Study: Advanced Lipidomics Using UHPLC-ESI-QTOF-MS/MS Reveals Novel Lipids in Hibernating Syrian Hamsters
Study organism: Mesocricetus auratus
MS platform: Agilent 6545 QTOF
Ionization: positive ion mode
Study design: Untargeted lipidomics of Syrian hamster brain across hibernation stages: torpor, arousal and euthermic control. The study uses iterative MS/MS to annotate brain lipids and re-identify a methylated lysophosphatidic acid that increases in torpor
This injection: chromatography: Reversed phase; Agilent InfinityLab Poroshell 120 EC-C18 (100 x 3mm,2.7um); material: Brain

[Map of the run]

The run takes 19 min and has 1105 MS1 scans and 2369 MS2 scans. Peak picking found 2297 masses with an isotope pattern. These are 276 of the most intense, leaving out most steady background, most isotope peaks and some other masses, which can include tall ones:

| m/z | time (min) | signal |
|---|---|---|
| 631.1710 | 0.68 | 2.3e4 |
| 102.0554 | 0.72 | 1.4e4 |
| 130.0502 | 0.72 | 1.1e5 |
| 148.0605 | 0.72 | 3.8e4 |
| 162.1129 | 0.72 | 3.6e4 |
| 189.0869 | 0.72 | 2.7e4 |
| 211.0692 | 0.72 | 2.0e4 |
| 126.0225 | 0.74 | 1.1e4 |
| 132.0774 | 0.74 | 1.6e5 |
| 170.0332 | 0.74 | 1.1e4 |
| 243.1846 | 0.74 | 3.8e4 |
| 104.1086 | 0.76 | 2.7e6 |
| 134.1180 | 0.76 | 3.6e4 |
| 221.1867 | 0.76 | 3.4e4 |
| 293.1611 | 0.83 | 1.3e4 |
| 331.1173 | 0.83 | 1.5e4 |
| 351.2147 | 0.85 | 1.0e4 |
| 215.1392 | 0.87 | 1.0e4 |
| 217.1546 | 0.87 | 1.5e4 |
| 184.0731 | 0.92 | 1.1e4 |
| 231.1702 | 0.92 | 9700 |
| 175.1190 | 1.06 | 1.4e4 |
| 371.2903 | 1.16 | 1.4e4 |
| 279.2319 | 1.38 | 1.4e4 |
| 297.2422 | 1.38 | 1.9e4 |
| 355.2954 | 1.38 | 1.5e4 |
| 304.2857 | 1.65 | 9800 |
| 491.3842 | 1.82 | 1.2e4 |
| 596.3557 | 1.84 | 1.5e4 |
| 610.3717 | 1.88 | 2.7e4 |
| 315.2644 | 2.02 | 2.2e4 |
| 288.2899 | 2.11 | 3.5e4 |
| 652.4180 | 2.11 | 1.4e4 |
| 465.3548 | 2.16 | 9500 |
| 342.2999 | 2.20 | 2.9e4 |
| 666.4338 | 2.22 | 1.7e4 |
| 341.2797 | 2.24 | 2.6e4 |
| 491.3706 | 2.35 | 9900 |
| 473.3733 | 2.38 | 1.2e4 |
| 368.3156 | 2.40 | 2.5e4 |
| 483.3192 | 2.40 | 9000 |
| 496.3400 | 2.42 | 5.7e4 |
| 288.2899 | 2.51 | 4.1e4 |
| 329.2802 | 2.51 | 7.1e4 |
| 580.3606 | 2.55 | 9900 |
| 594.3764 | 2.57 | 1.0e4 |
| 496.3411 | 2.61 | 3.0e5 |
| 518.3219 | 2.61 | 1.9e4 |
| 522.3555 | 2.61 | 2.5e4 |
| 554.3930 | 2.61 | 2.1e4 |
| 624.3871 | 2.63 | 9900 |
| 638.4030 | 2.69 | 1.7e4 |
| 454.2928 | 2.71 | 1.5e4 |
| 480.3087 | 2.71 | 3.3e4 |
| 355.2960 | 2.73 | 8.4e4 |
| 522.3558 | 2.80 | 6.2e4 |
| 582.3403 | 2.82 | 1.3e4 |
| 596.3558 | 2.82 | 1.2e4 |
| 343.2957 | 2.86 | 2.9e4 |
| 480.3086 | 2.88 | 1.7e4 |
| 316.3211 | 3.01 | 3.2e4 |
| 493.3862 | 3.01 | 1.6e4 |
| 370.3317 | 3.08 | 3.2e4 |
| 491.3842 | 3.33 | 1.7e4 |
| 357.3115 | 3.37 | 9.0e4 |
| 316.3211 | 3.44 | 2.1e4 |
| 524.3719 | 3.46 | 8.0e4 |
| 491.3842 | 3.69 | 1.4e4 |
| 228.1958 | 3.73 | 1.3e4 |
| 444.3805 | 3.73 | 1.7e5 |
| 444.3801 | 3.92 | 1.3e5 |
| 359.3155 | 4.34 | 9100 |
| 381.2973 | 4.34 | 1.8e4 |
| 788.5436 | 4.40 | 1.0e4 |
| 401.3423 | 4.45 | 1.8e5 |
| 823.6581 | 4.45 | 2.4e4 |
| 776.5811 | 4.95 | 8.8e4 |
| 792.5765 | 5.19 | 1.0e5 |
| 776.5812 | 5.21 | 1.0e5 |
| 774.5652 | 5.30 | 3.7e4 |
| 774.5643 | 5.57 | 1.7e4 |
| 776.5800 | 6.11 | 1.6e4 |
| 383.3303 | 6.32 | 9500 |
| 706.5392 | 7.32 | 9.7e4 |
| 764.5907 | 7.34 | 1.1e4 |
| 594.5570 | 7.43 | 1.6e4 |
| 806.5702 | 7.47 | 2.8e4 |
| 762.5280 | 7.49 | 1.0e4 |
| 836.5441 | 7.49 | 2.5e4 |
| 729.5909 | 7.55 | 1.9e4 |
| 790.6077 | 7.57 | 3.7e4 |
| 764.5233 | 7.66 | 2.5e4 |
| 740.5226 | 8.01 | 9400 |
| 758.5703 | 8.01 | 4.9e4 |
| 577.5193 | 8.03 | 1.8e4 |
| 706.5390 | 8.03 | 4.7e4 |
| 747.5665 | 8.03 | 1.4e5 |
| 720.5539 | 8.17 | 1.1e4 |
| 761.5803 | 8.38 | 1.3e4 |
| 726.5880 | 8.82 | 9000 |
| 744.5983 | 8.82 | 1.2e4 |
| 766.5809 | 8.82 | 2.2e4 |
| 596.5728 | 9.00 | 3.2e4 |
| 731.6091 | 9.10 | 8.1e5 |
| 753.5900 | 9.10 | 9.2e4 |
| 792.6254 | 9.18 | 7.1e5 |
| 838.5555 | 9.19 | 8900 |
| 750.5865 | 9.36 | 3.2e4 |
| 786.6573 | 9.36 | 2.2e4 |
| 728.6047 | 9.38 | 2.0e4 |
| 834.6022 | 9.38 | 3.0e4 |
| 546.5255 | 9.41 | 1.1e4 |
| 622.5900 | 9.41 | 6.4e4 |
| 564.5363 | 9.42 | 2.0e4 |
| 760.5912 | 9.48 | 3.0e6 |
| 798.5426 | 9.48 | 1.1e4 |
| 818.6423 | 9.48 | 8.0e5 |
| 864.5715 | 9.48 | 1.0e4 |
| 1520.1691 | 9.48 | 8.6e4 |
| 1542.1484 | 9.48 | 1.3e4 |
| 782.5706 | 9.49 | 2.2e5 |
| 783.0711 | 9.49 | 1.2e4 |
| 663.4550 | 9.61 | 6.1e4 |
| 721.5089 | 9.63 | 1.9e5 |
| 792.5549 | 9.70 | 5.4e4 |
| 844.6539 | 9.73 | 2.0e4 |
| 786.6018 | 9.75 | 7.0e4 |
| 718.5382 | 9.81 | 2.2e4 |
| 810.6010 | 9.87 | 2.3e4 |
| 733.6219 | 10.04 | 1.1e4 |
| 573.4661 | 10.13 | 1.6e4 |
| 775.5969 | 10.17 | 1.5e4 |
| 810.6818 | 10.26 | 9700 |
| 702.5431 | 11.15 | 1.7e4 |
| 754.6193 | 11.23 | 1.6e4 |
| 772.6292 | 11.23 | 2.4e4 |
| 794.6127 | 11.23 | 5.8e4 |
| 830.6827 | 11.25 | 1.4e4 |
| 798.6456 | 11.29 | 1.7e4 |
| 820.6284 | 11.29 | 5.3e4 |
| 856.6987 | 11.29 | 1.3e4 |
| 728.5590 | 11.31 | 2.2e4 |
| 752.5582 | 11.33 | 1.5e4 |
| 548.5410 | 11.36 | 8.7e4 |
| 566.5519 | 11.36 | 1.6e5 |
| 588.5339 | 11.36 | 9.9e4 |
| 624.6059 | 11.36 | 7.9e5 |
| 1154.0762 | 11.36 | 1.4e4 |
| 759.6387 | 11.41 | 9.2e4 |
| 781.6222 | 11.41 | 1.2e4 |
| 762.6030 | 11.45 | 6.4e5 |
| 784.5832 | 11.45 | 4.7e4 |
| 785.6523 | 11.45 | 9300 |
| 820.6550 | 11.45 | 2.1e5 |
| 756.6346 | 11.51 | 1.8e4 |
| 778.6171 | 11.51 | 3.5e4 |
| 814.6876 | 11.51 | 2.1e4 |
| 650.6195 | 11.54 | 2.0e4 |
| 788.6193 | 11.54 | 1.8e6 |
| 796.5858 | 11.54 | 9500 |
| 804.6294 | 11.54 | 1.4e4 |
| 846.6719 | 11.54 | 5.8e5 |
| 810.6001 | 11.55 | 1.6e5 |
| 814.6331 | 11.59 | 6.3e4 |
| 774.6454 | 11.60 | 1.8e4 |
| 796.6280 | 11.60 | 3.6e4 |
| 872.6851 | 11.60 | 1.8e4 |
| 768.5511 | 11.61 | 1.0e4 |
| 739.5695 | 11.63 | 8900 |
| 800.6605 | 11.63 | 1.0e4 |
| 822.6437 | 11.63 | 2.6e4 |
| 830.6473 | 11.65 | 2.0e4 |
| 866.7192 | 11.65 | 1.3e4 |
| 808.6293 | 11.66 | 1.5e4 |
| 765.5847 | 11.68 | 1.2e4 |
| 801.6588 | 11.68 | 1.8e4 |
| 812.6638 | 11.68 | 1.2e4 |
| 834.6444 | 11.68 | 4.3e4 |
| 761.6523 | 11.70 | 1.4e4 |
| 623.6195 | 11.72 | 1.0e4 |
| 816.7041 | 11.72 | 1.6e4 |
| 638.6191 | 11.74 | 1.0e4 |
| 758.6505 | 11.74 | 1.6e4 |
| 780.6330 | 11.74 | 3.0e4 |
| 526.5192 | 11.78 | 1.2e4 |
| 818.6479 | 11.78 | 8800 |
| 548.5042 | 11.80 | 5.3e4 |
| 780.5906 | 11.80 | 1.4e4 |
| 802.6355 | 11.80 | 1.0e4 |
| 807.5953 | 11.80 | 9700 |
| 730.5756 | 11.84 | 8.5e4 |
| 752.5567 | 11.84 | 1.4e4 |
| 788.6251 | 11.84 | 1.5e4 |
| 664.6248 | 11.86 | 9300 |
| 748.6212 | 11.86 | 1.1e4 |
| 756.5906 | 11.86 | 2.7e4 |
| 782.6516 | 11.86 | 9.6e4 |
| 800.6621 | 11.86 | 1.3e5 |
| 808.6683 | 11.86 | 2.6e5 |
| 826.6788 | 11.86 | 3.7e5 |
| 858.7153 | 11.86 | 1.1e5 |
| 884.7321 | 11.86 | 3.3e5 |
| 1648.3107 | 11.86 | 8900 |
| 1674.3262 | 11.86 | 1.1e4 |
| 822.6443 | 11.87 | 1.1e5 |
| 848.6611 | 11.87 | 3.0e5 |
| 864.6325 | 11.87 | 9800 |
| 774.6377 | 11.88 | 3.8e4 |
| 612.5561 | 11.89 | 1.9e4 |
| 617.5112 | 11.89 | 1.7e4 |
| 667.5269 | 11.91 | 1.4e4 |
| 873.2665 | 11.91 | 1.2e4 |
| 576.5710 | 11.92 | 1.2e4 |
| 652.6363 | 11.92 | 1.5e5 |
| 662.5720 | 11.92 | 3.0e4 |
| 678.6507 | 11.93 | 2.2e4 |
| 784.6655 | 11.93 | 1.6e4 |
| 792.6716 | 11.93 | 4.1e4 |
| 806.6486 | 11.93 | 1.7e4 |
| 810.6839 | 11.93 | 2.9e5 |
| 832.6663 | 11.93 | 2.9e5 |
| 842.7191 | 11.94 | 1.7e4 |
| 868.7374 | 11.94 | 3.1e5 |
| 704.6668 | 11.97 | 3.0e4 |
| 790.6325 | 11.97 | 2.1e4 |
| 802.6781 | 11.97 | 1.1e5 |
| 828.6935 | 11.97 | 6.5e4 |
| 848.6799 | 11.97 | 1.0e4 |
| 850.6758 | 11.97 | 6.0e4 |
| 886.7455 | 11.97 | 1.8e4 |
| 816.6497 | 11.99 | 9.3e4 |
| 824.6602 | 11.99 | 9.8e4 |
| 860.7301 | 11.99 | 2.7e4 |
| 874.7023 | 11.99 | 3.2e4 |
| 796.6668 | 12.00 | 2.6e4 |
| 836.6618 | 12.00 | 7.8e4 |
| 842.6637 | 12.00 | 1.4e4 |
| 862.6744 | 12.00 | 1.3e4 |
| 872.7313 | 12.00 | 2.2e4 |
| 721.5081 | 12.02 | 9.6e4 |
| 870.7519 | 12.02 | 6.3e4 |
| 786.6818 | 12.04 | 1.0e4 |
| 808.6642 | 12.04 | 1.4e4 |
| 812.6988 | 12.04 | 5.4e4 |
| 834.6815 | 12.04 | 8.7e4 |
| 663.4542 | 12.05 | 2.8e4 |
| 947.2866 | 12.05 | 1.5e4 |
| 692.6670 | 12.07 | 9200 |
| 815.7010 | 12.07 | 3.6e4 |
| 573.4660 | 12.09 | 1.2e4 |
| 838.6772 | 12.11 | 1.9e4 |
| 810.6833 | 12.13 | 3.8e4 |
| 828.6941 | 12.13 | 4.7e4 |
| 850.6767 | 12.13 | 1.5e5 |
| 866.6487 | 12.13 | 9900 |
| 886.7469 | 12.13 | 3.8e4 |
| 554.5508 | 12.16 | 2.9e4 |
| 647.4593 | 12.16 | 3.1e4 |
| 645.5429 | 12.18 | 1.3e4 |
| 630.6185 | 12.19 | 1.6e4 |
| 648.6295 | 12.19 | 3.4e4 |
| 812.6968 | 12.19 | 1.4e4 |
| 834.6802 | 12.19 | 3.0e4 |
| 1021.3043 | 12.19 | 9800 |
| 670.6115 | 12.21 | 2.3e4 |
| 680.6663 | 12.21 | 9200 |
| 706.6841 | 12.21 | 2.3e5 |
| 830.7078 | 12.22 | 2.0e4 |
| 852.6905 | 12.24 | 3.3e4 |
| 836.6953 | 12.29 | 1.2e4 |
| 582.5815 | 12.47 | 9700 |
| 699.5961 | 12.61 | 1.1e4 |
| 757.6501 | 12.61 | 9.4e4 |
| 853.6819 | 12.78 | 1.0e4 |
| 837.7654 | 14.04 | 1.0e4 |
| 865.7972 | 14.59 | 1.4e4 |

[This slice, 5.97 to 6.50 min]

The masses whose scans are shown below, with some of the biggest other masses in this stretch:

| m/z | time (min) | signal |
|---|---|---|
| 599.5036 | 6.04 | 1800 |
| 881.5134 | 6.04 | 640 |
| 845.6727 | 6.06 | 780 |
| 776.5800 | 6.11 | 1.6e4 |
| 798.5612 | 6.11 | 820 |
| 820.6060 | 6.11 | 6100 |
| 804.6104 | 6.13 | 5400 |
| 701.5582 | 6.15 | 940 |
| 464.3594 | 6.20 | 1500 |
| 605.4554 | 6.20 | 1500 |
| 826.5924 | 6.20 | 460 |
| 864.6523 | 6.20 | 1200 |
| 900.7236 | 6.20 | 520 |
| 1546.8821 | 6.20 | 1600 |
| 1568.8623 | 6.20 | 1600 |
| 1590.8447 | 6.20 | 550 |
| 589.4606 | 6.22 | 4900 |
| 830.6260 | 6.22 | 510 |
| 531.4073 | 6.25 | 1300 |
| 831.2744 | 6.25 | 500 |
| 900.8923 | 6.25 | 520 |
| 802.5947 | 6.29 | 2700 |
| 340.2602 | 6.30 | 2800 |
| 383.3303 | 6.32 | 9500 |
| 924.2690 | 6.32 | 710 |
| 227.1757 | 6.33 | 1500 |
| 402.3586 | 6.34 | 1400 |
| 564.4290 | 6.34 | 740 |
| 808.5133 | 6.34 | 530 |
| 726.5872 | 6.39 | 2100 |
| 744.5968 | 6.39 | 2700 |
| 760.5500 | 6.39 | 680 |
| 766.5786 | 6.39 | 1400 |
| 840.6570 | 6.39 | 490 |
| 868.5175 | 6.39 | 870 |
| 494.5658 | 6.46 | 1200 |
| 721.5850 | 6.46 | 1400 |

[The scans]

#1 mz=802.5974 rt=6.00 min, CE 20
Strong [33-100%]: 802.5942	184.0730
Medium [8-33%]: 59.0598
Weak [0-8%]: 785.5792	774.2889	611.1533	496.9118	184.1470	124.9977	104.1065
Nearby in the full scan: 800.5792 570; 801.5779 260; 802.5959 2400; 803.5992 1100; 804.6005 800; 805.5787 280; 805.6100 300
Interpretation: Tentative composition C44H85NO9P+. This scan alone may not settle the call. (p = 0.70).
Fragment ions:
184.0730 C5H15NO4P+
802.5942 precursor

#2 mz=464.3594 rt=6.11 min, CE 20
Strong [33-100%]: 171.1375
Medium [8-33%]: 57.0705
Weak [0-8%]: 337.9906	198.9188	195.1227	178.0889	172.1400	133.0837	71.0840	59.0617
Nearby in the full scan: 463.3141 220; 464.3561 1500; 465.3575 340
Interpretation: Tentative composition C24H50NO7+. The call may need more than this one scan. (p = 0.81).
Structure candidates for C24H46O7 [M+NH4]+, most likely first:
Tetraethylene glycol di(2-ethylhexanoate), CCCCC(CC)C(=O)OCCOCCOCCOCCOC(=O)C(CC)CCCC (0.48)
2-[2-[2-(2-octanoyloxyethoxy)ethoxy]ethoxy]ethyl octanoate, CCCCCCCC(=O)OCCOCCOCCOCCOC(=O)CCCCCCC (0.03)
something else (0.49)
Fragment ions:
57.0705 C4H9+
171.1375 C10H19O2+
195.1227 C8H19O5+

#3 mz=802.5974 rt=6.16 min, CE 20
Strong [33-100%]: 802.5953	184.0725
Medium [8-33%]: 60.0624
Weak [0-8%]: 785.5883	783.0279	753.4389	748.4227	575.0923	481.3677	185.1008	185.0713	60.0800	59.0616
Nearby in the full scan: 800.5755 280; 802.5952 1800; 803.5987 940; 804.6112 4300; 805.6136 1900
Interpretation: Likely formula C44H84NO9P ([M+H]+, ion C44H85NO9P+). (p = 0.71).
Fragment ions:
60.0800 C3H10N+
184.0725 C5H15NO4P+
802.5953 precursor

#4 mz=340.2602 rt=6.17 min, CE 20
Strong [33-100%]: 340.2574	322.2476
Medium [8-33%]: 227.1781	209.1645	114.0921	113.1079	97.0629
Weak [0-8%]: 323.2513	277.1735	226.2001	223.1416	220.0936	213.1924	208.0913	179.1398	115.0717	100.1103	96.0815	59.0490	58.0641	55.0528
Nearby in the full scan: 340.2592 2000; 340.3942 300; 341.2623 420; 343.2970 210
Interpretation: Tentative composition C18H34N3O3+. The call may need more than this one scan. (p = 0.74).
Structure candidates for C18H33N3O3 [M+H]+, most likely first:
O=C1CCCCCNC(=O)CCCCCNC(=O)CCCCCN1 (0.38)
something else (0.62)
Fragment ions:
59.0490 C3H7O+
96.0815 C6H10N+
113.1079 C6H13N2+
114.0921 C6H12NO+
209.1645 C12H21N2O+
322.2476 C18H32N3O2+
340.2574 precursor

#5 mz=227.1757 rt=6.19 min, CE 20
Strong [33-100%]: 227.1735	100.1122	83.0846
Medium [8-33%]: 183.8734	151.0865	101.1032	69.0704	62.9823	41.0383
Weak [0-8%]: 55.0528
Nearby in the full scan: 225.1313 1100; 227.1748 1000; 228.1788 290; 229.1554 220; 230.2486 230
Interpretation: Tentative composition C12H23N2O2+. (p = 0.71).
Fragment ions:
41.0383 C3H5+
69.0704 C5H9+
83.0846 C6H11+
100.1122 C6H14N+
227.1735 precursor

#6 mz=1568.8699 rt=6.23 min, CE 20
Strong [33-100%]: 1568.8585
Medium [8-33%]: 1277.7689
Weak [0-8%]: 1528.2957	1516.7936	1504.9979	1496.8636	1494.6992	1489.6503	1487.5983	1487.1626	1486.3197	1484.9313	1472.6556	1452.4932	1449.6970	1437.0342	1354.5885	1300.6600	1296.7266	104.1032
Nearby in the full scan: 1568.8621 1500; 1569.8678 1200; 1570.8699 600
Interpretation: Tentative composition C73H131N3NaO31+. Another ion of the same compound would help confirm this.

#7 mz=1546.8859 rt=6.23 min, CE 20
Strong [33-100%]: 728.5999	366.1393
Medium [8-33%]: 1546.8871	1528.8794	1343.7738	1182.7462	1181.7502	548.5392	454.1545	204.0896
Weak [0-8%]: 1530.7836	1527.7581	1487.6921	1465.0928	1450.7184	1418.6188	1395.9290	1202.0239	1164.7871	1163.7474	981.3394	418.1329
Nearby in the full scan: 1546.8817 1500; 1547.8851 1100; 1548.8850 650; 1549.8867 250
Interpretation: Elutes with scan 6, and together they fit one molecule, C73H131N3O31, as [M+Na]+ there and [M+H]+ here. The ion is then C73H132N3O31+.
Structure candidates for C73H131N3O31 [M+H]+, most likely first:
GM1b d18:0/18:1, CCCCCCCCC=CCCCCCCCC(=O)NC(COC1OC(CO)C(OC2OC(CO)C(OC3OC(CO)C(O)C(OC4OC(CO)C(O)C(OC5(C(=O)O)CC(O)C(NC(C)=O)C(C(O)C(O)CO)O5)C4O)C3NC(C)=O)C(O)C2O)C(O)C1O)C(O)CCCCCCCCCCCCCCC (0.12)
GM1b d18:1/18:0, CCCCCCCCCCCCCC=CC(O)C(COC1OC(CO)C(OC2OC(CO)C(OC3OC(CO)C(O)C(OC4OC(CO)C(O)C(OC5(C(=O)O)CC(O)C(NC(C)=O)C(C(O)C(O)CO)O5)C4O)C3NC(C)=O)C(O)C2O)C(O)C1O)NC(=O)CCCCCCCCCCCCCCCCC (0.07)
GM1b d20:0/16:1, CCCCCCCCCC=CCCCCC(=O)NC(COC1OC(CO)C(OC2OC(CO)C(OC3OC(CO)C(O)C(OC4OC(CO)C(O)C(OC5(C(=O)O)CC(O)C(NC(C)=O)C(C(O)C(O)CO)O5)C4O)C3NC(C)=O)C(O)C2O)C(O)C1O)C(O)CCCCCCCCCCCCCCCCC (0.03)
something else (0.78)
Fragment ions:
366.1393 C14H24NO10+
1164.7871 C63H110N3O16+
1343.7738 C62H119O30+
1546.8871 precursor

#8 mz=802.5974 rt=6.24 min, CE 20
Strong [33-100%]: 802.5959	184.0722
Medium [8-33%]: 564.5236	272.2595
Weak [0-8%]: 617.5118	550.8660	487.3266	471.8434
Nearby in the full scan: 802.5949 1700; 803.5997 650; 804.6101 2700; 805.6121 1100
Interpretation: Likely formula C44H84NO9P ([M+H]+, ion C44H85NO9P+). (p = 0.80).
Fragment ions:
184.0722 C5H15NO4P+
617.5118 C39H69O5+
802.5959 precursor

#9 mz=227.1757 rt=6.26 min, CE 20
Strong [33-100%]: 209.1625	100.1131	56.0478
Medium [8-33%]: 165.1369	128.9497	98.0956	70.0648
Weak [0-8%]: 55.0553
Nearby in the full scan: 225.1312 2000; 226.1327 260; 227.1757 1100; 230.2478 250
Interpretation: Tentative composition C12H23N2O2+.

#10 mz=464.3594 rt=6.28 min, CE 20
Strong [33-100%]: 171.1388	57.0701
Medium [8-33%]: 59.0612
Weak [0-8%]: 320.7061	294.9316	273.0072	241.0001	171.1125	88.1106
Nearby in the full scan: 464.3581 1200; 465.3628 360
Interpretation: Tentative composition C24H50NO7+. The call may need more than this one scan.

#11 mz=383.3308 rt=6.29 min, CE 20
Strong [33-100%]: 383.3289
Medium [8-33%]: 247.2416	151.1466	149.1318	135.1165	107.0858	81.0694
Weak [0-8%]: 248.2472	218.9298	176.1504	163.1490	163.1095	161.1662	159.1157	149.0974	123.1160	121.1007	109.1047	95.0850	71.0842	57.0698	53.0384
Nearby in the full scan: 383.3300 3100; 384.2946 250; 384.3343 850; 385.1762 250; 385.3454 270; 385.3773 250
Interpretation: Ranked ion formulas (unconfirmed): C27H43O+, score 0.24. Low-mass fragments fit 149.1318 C11H17+, 135.1165 C10H15+, 121.1007 C9H13+, 107.0858 C8H11+, 95.0850 C7H11+, 81.0694 C6H9+, 57.0698 C4H9+, 53.0384 C4H5+.

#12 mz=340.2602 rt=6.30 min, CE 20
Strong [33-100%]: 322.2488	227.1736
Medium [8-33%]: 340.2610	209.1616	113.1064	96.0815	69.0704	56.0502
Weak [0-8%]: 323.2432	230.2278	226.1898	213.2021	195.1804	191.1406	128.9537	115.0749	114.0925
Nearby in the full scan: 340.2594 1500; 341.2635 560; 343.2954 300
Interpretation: Likely formula C18H33N3O3 ([M+H]+, ion C18H34N3O3+). This scan alone may not settle the call. (p = 0.78).
Structure candidates for C18H33N3O3 [M+H]+, most likely first:
O=C1CCCCCNC(=O)CCCCCNC(=O)CCCCCN1 (0.15)
O=C1CCCCCNC(=O)CCCCC(=O)NCCCCCCN1 (in silico) (0.11)
something else (0.74)
Fragment ions:
56.0502 C3H6N+
69.0704 C5H9+
96.0815 C6H10N+
113.1064 C6H13N2+
115.0749 C6H11O2+
322.2488 C18H32N3O2+
340.2610 precursor

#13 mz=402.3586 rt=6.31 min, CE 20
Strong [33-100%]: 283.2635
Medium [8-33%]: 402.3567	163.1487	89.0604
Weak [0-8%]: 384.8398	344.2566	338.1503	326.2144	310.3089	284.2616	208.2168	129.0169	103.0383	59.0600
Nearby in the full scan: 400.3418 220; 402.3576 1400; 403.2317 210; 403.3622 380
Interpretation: Ranked ion formulas (unconfirmed): C23H48NO4+, score 0.34. Low-mass fragments fit 103.0383 C4H7O3+, 59.0600 C2H7N2+.

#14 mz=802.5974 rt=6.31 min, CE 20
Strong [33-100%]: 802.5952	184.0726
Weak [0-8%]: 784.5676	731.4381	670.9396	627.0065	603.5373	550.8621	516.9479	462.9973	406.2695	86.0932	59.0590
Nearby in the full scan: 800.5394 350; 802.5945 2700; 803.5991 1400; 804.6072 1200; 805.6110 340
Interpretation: Likely formula C44H84NO9P ([M+H]+, ion C44H85NO9P+). This scan alone may not settle the call. (p = 0.75).
Fragment ions:
184.0726 C5H15NO4P+
802.5952 precursor

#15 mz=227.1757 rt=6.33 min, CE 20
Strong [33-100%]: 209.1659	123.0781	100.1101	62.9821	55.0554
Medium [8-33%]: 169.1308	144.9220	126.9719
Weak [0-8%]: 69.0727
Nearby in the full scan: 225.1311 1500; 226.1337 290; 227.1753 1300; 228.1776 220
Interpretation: Tentative composition C12H23N2O2+. This scan alone may not settle the call. Some main peaks are unassigned, so the spectrum may be mixed.

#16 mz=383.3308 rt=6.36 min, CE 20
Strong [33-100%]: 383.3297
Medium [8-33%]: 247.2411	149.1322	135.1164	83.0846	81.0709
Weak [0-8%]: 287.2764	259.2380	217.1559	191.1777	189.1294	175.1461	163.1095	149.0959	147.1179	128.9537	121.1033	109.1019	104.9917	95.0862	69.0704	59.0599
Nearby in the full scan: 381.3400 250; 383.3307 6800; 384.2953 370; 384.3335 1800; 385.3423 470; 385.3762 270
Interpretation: Tentative composition C27H43O+. The call may need more than this one scan.

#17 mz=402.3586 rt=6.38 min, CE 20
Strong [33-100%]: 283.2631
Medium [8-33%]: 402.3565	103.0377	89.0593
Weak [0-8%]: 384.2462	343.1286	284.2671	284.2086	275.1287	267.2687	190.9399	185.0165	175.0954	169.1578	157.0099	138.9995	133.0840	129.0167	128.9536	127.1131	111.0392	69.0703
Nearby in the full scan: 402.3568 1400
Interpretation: Tentative composition C23H48NO4+. (p = 0.68).
Fragment ions:
69.0703 C5H9+
283.2631 C18H35O2+
402.3565 precursor

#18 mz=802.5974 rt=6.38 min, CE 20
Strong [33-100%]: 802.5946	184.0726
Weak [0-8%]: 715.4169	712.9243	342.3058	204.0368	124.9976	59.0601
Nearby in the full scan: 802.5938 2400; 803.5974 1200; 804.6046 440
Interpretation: Likely formula C44H84NO9P ([M+H]+, ion C44H85NO9P+). (p = 0.80). Likely class: Glycerophospholipids.
Fragment ions:
184.0726 C5H15NO4P+
802.5946 precursor

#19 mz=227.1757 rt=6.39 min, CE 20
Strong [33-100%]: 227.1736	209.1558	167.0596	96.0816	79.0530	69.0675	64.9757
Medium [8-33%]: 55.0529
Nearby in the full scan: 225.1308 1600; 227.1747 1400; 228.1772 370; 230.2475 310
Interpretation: Tentative composition C12H23N2O2+.

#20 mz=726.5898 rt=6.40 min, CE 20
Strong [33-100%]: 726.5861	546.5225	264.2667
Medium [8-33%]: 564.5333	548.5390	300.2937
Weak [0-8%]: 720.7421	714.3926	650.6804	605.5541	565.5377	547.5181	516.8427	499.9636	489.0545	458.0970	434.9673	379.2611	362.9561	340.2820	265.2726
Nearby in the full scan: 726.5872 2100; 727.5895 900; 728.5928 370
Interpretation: HexCer 18:1;O2/18:1, C42H79NO8, [M+H]+; hexosylceramide by its class-specific fragments.
Fragment ions:
546.5225 C36H68NO2+
548.5390 C36H70NO2+
564.5333 C36H70NO3+
726.5861 precursor

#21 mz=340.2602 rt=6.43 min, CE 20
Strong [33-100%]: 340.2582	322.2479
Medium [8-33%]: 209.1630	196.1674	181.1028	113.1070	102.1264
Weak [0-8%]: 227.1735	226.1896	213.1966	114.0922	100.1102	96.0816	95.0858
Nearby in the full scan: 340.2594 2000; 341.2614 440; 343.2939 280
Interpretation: Tentative composition C18H34N3O3+. The call may need more than this one scan. (p = 0.74).
Structure candidates for C18H33N3O3 [M+H]+, most likely first:
O=C1CCCCCNC(=O)CCCCCNC(=O)CCCCCN1 (0.38)
something else (0.62)
Fragment ions:
96.0816 C6H10N+
113.1070 C6H13N2+
213.1966 C12H25N2O+
322.2479 C18H32N3O2+
340.2582 precursor

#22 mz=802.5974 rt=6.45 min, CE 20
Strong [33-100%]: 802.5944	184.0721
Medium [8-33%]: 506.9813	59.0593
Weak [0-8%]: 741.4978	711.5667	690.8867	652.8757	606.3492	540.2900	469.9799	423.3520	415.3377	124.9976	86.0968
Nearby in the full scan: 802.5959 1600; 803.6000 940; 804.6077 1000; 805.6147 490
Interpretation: Tentative composition C44H85NO9P+. (p = 0.76).
Fragment ions:
86.0968 C5H12N+
802.5944 precursor

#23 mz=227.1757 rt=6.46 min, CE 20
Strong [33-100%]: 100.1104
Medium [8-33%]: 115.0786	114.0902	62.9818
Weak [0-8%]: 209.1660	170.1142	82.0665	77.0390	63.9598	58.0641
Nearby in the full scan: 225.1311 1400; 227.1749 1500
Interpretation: Tentative composition C12H23N2O2+. This scan alone may not settle the call. Some main peaks are unassigned, so the spectrum may be mixed.

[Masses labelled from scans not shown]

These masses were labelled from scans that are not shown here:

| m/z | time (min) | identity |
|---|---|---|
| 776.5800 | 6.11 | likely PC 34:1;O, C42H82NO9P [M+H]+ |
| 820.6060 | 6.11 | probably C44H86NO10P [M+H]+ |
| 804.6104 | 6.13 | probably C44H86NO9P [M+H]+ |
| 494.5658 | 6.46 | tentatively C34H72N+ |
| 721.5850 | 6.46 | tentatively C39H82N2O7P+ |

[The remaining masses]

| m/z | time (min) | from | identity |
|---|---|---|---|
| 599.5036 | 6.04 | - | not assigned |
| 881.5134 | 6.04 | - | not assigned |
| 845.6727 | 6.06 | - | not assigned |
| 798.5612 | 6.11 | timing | probably [M+Na]+ of the molecule that gives 776.5800 (likely PC 34:1;O) |
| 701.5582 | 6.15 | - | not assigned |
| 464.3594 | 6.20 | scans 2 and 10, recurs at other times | tentatively C24H50NO7+ (perhaps background, or a peak's tail) |
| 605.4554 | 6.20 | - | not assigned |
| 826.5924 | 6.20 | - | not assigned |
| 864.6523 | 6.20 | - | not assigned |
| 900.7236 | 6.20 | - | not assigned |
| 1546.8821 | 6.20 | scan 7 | probably C73H131N3O31 [M+H]+ |
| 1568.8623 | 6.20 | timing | probably [M+Na]+ of the molecule that gives 1546.8821 (C73H131N3O31) |
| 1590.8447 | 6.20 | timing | probably [M+2Na-H]+ of the molecule that gives 1546.8821 (C73H131N3O31) |
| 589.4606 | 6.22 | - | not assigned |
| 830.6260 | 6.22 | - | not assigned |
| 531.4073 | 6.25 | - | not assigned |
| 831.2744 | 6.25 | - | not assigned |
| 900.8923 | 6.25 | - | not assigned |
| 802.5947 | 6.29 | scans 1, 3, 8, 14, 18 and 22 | probably C44H84NO9P [M+H]+ |
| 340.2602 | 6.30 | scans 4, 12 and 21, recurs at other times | probably C18H33N3O3 [M+H]+ (perhaps background, or a peak's tail) |
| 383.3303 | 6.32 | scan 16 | tentatively C27H43O+ |
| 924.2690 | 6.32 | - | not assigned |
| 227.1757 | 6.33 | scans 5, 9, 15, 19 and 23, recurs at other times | tentatively C12H23N2O2+ (perhaps background, or a peak's tail) |
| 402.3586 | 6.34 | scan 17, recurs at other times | tentatively C23H48NO4+ (perhaps background, or a peak's tail) |
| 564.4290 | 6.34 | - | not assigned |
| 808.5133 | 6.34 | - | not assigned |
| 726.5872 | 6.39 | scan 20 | HexCer 18:1;O2/18:1, C42H79NO8 [M+H]+ |
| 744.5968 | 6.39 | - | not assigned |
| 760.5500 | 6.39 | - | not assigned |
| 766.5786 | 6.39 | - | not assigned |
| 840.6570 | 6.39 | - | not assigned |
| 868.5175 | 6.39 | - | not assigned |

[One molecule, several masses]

- At 6.11 min, 2 masses probably come from one molecule, likely PC 34:1;O (C42H82NO9P): 776.5800 [M+H]+ and 798.5612 [M+Na]+.
- At 6.20 min, 3 masses probably come from one molecule, C73H131N3O31: 1546.8821 [M+H]+, 1568.8623 [M+Na]+ and 1590.8447 [M+2Na-H]+.